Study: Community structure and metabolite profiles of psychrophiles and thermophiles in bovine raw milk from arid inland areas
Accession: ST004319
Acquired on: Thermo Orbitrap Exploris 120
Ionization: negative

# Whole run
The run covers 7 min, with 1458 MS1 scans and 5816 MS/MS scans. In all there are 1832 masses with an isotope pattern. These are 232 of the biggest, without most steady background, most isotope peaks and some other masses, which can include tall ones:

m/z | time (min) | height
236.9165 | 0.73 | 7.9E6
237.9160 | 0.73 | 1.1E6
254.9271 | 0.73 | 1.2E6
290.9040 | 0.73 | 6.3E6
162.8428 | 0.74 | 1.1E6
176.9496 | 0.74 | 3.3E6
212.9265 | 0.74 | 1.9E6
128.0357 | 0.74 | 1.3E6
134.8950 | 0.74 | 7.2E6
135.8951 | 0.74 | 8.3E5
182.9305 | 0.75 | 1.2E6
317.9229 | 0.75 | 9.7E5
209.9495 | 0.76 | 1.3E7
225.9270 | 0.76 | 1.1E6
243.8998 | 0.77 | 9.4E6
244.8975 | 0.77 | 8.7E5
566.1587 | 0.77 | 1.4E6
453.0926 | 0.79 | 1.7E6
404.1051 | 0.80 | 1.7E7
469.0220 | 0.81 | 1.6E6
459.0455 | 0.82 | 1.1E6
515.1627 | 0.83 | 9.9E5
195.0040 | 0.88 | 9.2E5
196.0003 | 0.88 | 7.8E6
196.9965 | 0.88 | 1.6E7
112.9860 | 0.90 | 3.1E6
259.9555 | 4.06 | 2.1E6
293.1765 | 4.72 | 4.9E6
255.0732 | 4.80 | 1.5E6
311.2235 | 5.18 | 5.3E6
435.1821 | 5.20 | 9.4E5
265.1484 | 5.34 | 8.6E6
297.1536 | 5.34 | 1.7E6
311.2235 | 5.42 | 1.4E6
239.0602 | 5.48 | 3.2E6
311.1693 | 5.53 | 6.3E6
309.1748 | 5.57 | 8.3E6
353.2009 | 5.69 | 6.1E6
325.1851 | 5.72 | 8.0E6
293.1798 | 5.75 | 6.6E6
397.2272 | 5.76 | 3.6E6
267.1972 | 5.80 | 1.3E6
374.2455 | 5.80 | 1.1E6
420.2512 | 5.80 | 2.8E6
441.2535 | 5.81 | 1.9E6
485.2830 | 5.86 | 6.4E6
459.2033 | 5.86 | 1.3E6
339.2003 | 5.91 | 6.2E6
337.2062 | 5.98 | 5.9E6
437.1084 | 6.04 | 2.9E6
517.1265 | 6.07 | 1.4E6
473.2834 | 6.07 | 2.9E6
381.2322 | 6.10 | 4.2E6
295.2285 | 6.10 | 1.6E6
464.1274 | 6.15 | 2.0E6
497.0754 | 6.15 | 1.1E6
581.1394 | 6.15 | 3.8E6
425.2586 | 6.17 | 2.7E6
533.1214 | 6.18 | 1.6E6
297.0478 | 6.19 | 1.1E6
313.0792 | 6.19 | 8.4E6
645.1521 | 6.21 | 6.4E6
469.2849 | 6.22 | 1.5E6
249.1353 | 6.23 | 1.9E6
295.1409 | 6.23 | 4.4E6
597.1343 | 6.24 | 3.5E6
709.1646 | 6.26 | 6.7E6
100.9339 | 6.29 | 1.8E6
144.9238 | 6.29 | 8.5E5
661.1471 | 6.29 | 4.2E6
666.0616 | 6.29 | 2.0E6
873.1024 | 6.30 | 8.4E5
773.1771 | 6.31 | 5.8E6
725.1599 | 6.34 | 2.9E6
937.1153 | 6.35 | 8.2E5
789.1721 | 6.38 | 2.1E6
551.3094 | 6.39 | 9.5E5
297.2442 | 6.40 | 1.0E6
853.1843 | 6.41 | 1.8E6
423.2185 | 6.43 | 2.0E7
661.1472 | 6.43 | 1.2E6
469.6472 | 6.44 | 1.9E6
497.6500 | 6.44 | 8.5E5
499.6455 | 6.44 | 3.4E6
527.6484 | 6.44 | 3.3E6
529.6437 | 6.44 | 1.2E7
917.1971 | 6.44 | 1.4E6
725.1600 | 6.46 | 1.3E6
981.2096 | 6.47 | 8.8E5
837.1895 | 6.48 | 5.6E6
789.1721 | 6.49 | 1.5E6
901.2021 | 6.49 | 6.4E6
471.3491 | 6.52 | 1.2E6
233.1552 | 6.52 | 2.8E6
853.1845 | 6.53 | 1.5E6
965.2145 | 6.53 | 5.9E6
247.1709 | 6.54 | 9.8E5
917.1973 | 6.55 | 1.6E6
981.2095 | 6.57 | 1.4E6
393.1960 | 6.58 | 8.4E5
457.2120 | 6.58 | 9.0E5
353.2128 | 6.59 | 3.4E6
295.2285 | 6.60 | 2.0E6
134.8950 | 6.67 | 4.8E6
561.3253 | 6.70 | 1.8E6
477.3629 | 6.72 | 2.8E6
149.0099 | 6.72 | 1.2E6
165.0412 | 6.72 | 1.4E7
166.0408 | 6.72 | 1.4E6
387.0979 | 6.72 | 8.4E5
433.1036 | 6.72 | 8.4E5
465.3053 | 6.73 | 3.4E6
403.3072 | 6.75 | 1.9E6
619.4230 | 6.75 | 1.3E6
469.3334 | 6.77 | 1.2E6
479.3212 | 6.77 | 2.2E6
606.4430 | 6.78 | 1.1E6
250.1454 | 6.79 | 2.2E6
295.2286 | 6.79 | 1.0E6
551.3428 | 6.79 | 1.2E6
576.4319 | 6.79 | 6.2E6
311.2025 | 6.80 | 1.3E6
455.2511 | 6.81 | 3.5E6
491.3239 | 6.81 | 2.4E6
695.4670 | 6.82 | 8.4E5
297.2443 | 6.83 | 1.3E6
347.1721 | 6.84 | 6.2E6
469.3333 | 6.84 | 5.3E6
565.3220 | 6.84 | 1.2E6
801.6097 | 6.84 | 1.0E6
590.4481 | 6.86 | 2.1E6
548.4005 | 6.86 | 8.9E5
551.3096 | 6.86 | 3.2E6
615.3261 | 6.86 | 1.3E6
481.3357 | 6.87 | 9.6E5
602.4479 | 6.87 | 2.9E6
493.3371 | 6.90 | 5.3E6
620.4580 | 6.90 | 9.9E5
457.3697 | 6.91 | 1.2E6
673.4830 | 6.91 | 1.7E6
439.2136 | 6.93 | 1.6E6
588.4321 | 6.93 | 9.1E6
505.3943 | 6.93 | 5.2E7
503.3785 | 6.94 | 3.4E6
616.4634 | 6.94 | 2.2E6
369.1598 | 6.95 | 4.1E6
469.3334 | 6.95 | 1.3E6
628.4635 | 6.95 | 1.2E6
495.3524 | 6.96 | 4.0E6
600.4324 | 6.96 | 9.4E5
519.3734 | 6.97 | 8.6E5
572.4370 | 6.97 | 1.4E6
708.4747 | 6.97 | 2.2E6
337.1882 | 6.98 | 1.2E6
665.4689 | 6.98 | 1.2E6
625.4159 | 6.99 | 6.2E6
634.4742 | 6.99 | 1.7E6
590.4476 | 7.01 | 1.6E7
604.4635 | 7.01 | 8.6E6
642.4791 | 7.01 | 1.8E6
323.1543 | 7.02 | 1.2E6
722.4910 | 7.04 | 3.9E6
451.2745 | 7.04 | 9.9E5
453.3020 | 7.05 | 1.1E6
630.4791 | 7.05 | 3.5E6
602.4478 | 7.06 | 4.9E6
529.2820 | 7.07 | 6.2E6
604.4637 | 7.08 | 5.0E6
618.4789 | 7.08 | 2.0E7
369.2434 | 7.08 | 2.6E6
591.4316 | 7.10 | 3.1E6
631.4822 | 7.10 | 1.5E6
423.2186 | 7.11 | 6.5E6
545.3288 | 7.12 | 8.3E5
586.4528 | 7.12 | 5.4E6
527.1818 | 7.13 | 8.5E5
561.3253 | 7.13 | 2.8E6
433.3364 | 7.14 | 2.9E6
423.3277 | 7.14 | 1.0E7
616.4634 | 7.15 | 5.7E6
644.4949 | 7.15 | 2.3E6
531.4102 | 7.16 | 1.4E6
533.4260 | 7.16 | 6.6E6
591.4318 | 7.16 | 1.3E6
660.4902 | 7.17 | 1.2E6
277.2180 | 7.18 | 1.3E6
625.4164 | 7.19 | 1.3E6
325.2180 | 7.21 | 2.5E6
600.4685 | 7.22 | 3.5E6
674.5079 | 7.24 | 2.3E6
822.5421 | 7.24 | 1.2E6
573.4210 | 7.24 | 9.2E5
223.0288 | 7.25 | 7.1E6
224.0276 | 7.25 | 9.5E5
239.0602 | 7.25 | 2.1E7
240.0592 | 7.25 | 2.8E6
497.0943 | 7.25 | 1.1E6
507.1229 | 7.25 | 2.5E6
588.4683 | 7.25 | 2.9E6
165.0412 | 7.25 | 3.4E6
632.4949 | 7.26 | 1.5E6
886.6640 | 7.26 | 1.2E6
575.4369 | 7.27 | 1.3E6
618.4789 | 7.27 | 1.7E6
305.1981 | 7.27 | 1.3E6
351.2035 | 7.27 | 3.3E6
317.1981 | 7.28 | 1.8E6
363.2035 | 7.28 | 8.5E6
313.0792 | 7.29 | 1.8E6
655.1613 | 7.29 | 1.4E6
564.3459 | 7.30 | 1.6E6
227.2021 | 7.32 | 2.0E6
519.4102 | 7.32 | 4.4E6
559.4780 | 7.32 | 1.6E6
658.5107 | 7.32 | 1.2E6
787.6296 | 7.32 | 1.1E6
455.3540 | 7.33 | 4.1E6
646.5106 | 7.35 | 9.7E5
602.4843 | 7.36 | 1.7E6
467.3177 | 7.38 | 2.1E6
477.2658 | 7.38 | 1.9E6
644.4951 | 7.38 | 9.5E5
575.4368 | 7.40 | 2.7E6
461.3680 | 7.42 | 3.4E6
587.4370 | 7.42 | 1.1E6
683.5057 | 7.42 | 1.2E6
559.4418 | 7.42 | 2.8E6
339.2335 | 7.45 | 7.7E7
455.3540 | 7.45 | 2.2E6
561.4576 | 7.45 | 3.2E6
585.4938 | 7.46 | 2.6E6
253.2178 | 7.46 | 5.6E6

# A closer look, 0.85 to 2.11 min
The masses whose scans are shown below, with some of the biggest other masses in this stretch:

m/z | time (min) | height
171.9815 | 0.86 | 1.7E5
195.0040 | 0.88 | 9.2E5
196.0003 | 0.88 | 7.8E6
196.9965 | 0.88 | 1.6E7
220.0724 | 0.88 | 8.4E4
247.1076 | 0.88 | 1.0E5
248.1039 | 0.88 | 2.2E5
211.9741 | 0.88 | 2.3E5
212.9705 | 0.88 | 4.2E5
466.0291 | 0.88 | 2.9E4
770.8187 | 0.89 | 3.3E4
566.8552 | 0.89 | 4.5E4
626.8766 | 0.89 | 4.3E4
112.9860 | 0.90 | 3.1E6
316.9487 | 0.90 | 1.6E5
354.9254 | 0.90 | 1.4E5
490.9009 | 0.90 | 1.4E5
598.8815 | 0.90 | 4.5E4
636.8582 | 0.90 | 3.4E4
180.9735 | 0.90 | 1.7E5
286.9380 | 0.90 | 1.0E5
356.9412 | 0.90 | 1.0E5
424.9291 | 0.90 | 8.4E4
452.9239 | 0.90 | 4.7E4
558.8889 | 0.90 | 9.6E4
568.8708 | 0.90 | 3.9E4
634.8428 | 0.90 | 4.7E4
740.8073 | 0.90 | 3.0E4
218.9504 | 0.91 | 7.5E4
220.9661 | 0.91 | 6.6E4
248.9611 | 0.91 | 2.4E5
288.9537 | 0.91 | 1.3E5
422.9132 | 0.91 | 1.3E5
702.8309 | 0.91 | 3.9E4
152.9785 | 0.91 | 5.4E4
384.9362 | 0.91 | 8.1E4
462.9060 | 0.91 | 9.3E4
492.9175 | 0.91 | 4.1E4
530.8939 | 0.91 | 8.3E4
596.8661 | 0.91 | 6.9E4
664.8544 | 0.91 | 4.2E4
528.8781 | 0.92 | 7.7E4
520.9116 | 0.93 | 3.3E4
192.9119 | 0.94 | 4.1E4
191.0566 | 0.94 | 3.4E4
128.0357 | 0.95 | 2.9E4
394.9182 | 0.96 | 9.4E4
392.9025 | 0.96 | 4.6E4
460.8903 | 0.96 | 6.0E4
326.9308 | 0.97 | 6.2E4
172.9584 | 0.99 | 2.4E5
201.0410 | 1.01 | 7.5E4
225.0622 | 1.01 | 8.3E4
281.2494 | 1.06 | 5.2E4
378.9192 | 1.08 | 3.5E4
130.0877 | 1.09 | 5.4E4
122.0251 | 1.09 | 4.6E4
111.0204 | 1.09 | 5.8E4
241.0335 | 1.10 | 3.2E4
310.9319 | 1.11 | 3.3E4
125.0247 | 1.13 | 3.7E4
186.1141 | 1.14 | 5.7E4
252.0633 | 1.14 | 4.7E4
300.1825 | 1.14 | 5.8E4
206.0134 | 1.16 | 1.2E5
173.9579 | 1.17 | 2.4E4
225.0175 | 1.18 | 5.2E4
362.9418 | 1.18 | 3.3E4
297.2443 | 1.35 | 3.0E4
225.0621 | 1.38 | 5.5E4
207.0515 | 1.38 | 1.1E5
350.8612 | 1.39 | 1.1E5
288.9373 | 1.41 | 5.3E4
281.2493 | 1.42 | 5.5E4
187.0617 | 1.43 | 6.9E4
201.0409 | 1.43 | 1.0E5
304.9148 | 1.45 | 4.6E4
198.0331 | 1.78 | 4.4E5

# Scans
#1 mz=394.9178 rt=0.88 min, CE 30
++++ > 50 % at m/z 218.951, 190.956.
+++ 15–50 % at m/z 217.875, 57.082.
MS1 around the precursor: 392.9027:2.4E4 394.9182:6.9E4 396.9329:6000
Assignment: Likely inorganic or metal-containing ion. This scan alone may not settle the call.

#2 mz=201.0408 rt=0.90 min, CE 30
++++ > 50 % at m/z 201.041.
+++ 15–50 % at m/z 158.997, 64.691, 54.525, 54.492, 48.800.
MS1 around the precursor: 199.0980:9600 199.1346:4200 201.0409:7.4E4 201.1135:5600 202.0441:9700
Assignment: The ion is C8H9O6-. This scan alone may not settle the call. Much of the strong signal is not assigned to this ion.

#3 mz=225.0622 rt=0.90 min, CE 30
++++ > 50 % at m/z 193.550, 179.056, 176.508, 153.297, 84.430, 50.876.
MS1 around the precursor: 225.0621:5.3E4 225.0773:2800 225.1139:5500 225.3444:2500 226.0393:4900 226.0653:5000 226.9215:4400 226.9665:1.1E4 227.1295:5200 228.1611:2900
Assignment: The ion is C7H13O8-. This scan alone may not settle the call. Much of the strong signal is not assigned to this ion.

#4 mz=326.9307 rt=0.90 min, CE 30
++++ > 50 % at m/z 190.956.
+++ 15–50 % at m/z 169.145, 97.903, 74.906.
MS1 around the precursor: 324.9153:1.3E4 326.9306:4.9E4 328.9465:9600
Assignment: Likely inorganic or metal-containing ion.

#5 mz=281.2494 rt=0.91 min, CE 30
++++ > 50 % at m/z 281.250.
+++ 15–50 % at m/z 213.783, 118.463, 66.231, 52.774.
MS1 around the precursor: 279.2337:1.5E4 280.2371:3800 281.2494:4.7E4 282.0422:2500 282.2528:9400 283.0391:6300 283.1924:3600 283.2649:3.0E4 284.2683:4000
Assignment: The ion is C18H33O2-. This scan alone may not settle the call.

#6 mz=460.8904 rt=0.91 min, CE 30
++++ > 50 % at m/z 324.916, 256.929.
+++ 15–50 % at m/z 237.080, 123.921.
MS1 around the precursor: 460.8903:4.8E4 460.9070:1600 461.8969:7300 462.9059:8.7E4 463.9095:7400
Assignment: Likely inorganic or metal-containing ion.

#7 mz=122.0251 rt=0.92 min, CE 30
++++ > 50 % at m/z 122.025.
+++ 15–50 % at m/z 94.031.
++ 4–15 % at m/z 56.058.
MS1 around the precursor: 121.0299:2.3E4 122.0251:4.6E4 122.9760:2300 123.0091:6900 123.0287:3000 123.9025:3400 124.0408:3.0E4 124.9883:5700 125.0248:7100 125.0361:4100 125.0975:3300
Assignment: Likely formula C6H5NO2 ([M-H]-, ion C6H4NO2-). This scan alone may not settle the call.
Possible structures for C6H5NO2 [M-H]- (probability):
  0.14 5-iminocyclohex-3-ene-1,2-dione, N=C1C=CC(=O)C(=O)C1
  0.04 5-hydroxypyridine-2-carbaldehyde, O=Cc1ccc(O)cn1
  0.82 none of these
Peak assignments:
  122.025: C6H4NO2- precursor
  94.031: C5H4NO- (loss of CO)

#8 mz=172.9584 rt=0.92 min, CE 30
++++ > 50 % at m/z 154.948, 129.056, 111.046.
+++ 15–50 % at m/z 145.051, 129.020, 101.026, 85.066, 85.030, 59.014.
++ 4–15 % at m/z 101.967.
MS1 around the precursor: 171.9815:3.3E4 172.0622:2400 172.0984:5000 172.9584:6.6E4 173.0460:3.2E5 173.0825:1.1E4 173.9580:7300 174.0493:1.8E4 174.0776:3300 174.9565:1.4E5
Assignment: The ion is C2H5O5S2-. This ion alone may not settle the call. Much of the strong signal is not assigned to this ion. The spectrum may be mixed.

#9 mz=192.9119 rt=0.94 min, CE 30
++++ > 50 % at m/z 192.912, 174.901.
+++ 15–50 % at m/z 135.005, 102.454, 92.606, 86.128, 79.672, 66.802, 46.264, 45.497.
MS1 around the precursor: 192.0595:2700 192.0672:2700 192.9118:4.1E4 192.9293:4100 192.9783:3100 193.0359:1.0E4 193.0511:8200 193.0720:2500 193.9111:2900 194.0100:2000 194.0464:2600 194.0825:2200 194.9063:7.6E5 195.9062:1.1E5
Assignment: Likely inorganic or metal-containing ion. This scan alone may not settle the call.

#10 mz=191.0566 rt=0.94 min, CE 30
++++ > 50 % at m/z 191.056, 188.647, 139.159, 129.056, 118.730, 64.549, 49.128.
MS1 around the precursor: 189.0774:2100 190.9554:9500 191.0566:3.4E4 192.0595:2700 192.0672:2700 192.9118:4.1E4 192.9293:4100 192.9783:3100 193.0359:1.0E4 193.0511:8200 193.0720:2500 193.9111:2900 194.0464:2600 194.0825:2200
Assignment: The ion is C7H11O6-. This ion alone may not settle the call. Much of the strong signal is not assigned to this ion.

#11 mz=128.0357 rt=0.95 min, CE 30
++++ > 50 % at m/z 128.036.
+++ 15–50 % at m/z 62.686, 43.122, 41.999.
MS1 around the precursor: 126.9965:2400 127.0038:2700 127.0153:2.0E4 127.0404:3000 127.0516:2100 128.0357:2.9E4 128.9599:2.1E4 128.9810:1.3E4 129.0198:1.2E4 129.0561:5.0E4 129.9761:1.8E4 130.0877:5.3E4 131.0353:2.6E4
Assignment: The ion is C5H6NO3-. This scan alone may not settle the call.

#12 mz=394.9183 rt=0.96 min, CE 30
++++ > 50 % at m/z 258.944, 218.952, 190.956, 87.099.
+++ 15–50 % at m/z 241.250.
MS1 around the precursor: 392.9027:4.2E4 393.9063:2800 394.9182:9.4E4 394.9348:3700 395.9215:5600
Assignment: Likely inorganic or metal-containing ion.

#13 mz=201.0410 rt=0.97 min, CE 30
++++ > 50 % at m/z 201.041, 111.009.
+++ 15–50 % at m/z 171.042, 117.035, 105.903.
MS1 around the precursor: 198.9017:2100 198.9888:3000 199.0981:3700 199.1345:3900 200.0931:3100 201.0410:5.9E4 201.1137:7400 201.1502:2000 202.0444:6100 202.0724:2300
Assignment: Likely formula C8H10O6 ([M-H]-, ion C8H9O6-).

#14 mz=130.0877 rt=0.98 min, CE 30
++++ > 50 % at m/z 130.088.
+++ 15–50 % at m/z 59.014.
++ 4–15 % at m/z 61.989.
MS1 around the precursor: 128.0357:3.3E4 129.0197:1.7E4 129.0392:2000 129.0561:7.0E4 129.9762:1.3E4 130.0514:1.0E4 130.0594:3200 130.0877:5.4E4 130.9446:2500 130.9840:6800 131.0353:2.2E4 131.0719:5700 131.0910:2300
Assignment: The ion is C6H12NO2-. This scan alone may not settle the call.
Peak assignments:
  130.088: C6H12NO2- precursor
  59.014: C2H3O2- (loss of C4H9N)

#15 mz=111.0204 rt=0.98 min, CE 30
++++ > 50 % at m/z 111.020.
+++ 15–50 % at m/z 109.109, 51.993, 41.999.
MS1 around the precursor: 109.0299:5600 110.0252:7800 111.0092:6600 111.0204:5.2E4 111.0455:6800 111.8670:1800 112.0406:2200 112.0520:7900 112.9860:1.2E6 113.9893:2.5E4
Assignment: Likely formula C4H4N2O2 ([M-H]-, ion C4H3N2O2-).
Possible structures for C4H4N2O2 [M-H]- (probability):
  0.43 Uracil, O=c1cc[nH]c(=O)[nH]1
  0.06 2-amino-3-hydroxy-4-iminocyclobut-2-en-1-one, N=c1c(O)c(N)c1=O
  0.51 none of these
Peak assignments:
  111.020: C4H3N2O2- precursor
  41.999: CNO- (loss of C3H3NO)

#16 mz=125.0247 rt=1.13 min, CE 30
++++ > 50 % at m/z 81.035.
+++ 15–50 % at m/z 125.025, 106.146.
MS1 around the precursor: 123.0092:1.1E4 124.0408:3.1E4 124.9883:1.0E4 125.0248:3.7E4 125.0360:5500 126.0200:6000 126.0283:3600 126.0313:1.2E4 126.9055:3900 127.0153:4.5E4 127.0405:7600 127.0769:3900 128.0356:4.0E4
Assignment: Likely formula C6H6O3 ([M-H]-, ion C6H5O3-). This scan alone may not settle the call.
Possible structures for C6H6O3 [M-H]- (probability):
  0.31 4-Hydroxy-6-methyl-2-pyrone, Cc1cc(O)cc(=O)o1
  0.04 5-Methyl-2-furancarboxylic acid, Cc1ccc(C(=O)O)o1
  0.04 Cc1cc(=O)cc(O)o1
  0.61 none of these
Peak assignments:
  125.025: C6H5O3- precursor
  81.035: C5H5O- (loss of CO2)

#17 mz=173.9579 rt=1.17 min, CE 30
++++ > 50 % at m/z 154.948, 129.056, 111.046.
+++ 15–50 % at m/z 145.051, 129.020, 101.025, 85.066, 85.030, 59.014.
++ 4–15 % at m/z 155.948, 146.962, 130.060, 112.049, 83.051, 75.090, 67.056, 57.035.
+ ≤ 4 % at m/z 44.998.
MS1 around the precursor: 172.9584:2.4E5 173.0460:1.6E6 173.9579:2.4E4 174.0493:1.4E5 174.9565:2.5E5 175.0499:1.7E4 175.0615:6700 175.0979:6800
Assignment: Not annotated. The spectrum may be mixed.

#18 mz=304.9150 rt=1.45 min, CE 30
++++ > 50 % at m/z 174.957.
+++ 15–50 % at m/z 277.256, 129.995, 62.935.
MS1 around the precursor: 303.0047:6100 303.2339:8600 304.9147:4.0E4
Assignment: Likely inorganic or metal-containing ion.

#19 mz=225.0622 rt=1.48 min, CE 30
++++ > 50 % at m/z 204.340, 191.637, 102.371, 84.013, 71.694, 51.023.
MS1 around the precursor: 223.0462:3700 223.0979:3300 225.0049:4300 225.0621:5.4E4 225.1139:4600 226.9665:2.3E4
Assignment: The ion is C7H13O8-. This ion alone may not settle the call. Much of the strong signal is not assigned to this ion.

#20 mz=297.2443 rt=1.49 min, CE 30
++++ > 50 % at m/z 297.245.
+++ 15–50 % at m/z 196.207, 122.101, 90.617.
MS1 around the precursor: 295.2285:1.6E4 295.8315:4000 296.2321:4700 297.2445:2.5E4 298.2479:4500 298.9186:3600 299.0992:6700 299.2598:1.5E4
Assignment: Tentative composition C18H33O3-. This scan alone may not settle the call.

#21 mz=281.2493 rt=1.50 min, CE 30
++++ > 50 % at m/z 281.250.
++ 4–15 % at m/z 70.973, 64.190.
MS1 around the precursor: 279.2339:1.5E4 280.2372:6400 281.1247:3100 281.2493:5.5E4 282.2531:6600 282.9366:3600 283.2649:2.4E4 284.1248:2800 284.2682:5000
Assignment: The ion is C18H33O2-. This scan alone may not settle the call.

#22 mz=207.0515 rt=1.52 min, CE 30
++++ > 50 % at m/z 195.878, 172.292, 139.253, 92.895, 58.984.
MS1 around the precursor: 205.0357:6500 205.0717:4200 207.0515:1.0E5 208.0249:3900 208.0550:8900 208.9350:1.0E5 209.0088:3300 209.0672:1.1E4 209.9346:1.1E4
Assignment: Tentative composition C7H11O7-. Much of the strong signal is not assigned to this ion.

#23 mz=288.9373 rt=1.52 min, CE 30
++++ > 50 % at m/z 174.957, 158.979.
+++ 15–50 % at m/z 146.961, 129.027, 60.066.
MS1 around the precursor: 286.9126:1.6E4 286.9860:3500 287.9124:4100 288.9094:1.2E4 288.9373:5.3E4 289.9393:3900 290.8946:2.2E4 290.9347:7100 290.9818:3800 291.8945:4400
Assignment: Likely inorganic or metal-containing ion.

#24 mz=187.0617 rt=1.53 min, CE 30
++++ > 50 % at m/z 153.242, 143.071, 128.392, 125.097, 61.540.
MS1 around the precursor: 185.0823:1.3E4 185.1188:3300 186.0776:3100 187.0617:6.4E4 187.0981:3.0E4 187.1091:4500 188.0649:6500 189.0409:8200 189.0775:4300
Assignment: The ion is C8H11O5-. This scan alone may not settle the call. Much of the strong signal is not assigned to this ion.

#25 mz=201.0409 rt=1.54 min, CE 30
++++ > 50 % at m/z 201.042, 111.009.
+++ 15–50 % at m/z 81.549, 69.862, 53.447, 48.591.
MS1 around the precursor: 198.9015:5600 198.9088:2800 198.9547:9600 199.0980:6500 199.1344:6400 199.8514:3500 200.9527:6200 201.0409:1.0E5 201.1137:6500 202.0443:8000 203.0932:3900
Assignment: The ion is C8H9O6-. This scan alone may not settle the call.

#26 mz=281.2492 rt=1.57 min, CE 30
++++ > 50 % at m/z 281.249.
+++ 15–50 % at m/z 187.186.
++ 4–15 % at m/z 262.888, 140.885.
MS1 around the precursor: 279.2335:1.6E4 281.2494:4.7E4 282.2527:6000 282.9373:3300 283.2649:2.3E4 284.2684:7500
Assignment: The ion is C18H33O2-.

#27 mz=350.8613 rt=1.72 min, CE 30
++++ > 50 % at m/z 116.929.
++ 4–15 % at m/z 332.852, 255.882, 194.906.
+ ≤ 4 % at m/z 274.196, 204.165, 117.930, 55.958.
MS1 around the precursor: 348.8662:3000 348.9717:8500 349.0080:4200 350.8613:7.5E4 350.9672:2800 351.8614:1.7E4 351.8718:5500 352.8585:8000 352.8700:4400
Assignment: Likely inorganic or metal-containing ion.

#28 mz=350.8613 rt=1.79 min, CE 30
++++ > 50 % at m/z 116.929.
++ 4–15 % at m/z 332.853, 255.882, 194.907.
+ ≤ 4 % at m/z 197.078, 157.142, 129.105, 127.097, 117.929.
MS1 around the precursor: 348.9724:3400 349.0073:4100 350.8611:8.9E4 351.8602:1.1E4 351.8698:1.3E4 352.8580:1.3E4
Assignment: Likely inorganic or metal-containing ion.

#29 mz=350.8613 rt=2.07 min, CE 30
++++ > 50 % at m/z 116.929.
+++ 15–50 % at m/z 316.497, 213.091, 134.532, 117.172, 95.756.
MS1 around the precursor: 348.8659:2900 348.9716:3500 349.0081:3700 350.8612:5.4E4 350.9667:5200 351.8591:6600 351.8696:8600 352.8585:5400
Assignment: Likely inorganic or metal-containing ion. This scan alone may not settle the call.

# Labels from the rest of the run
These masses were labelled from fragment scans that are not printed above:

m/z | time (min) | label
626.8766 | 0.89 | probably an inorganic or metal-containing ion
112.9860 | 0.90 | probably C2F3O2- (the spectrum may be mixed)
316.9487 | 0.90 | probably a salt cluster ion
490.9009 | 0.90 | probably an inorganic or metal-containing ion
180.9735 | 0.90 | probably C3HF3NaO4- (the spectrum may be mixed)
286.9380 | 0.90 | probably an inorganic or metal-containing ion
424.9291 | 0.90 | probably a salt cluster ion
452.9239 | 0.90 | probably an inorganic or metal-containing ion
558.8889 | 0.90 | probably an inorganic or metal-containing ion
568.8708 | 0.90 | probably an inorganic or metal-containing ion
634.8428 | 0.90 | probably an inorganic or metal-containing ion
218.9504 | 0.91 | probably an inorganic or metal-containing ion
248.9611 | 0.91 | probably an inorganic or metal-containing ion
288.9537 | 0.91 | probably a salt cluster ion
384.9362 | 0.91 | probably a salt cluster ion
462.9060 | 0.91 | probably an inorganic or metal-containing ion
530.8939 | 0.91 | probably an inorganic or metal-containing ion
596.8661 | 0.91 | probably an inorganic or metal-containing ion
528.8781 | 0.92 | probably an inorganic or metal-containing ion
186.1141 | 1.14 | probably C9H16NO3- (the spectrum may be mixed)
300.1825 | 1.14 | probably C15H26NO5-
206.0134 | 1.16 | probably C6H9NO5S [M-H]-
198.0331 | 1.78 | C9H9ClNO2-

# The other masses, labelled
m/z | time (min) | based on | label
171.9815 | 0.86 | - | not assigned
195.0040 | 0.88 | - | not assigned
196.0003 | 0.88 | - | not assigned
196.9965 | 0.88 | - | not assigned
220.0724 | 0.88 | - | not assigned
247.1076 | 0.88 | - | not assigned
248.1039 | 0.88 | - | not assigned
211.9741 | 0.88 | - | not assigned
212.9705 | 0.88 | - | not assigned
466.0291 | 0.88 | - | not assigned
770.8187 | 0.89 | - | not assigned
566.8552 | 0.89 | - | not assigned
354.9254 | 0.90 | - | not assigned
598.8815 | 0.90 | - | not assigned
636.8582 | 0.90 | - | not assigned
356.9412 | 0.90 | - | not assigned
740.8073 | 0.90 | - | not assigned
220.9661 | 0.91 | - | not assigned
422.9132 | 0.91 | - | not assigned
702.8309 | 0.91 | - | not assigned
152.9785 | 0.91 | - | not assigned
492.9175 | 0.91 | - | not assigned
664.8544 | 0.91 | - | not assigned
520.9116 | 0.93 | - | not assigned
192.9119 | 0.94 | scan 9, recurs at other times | probably an inorganic or metal-containing ion (perhaps background, or a peak's tail)
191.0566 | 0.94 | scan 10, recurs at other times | probably C7H11O6- (the spectrum may be mixed) (perhaps background, or a peak's tail)
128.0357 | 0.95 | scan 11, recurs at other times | probably C5H6NO3- (perhaps background, or a peak's tail)
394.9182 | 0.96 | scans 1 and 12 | probably an inorganic or metal-containing ion
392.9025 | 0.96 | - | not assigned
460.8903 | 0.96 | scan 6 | probably an inorganic or metal-containing ion
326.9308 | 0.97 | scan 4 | probably an inorganic or metal-containing ion
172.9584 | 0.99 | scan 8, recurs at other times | probably C2H5O5S2- (the spectrum may be mixed) (perhaps background, or a peak's tail)
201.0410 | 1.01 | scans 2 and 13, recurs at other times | probably C8H10O6 [M-H]- (perhaps background, or a peak's tail)
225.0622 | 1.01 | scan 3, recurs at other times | probably C7H13O8- (the spectrum may be mixed) (perhaps background, or a peak's tail)
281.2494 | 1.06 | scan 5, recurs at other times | probably C18H33O2- (perhaps background, or a peak's tail)
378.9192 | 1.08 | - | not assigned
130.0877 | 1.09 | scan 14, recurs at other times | probably C6H12NO2- (perhaps background, or a peak's tail)
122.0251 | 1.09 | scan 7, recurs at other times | probably C6H5NO2 [M-H]- (perhaps background, or a peak's tail)
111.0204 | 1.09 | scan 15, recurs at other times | probably C4H4N2O2 [M-H]- (perhaps background, or a peak's tail)
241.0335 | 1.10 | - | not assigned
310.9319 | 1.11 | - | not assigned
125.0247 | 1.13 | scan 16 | probably C6H6O3 [M-H]-
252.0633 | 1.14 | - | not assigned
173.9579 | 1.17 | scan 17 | not assigned
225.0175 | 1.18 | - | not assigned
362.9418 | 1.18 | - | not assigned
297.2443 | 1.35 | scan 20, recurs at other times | tentatively C18H33O3- (perhaps background, or a peak's tail)
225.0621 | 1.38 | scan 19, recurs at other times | probably C7H13O8- (the spectrum may be mixed) (perhaps background, or a peak's tail)
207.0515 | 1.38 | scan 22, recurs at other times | tentatively C7H11O7- (the spectrum may be mixed) (perhaps background, or a peak's tail)
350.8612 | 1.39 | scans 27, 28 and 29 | probably an inorganic or metal-containing ion
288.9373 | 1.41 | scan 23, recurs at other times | probably an inorganic or metal-containing ion (perhaps background, or a peak's tail)
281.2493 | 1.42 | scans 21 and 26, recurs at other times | probably C18H33O2- (perhaps background, or a peak's tail)
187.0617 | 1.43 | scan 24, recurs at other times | probably C8H11O5- (the spectrum may be mixed) (perhaps background, or a peak's tail)
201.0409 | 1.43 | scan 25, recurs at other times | probably C8H9O6- (perhaps background, or a peak's tail)
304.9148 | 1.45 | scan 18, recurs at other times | probably an inorganic or metal-containing ion (perhaps background, or a peak's tail)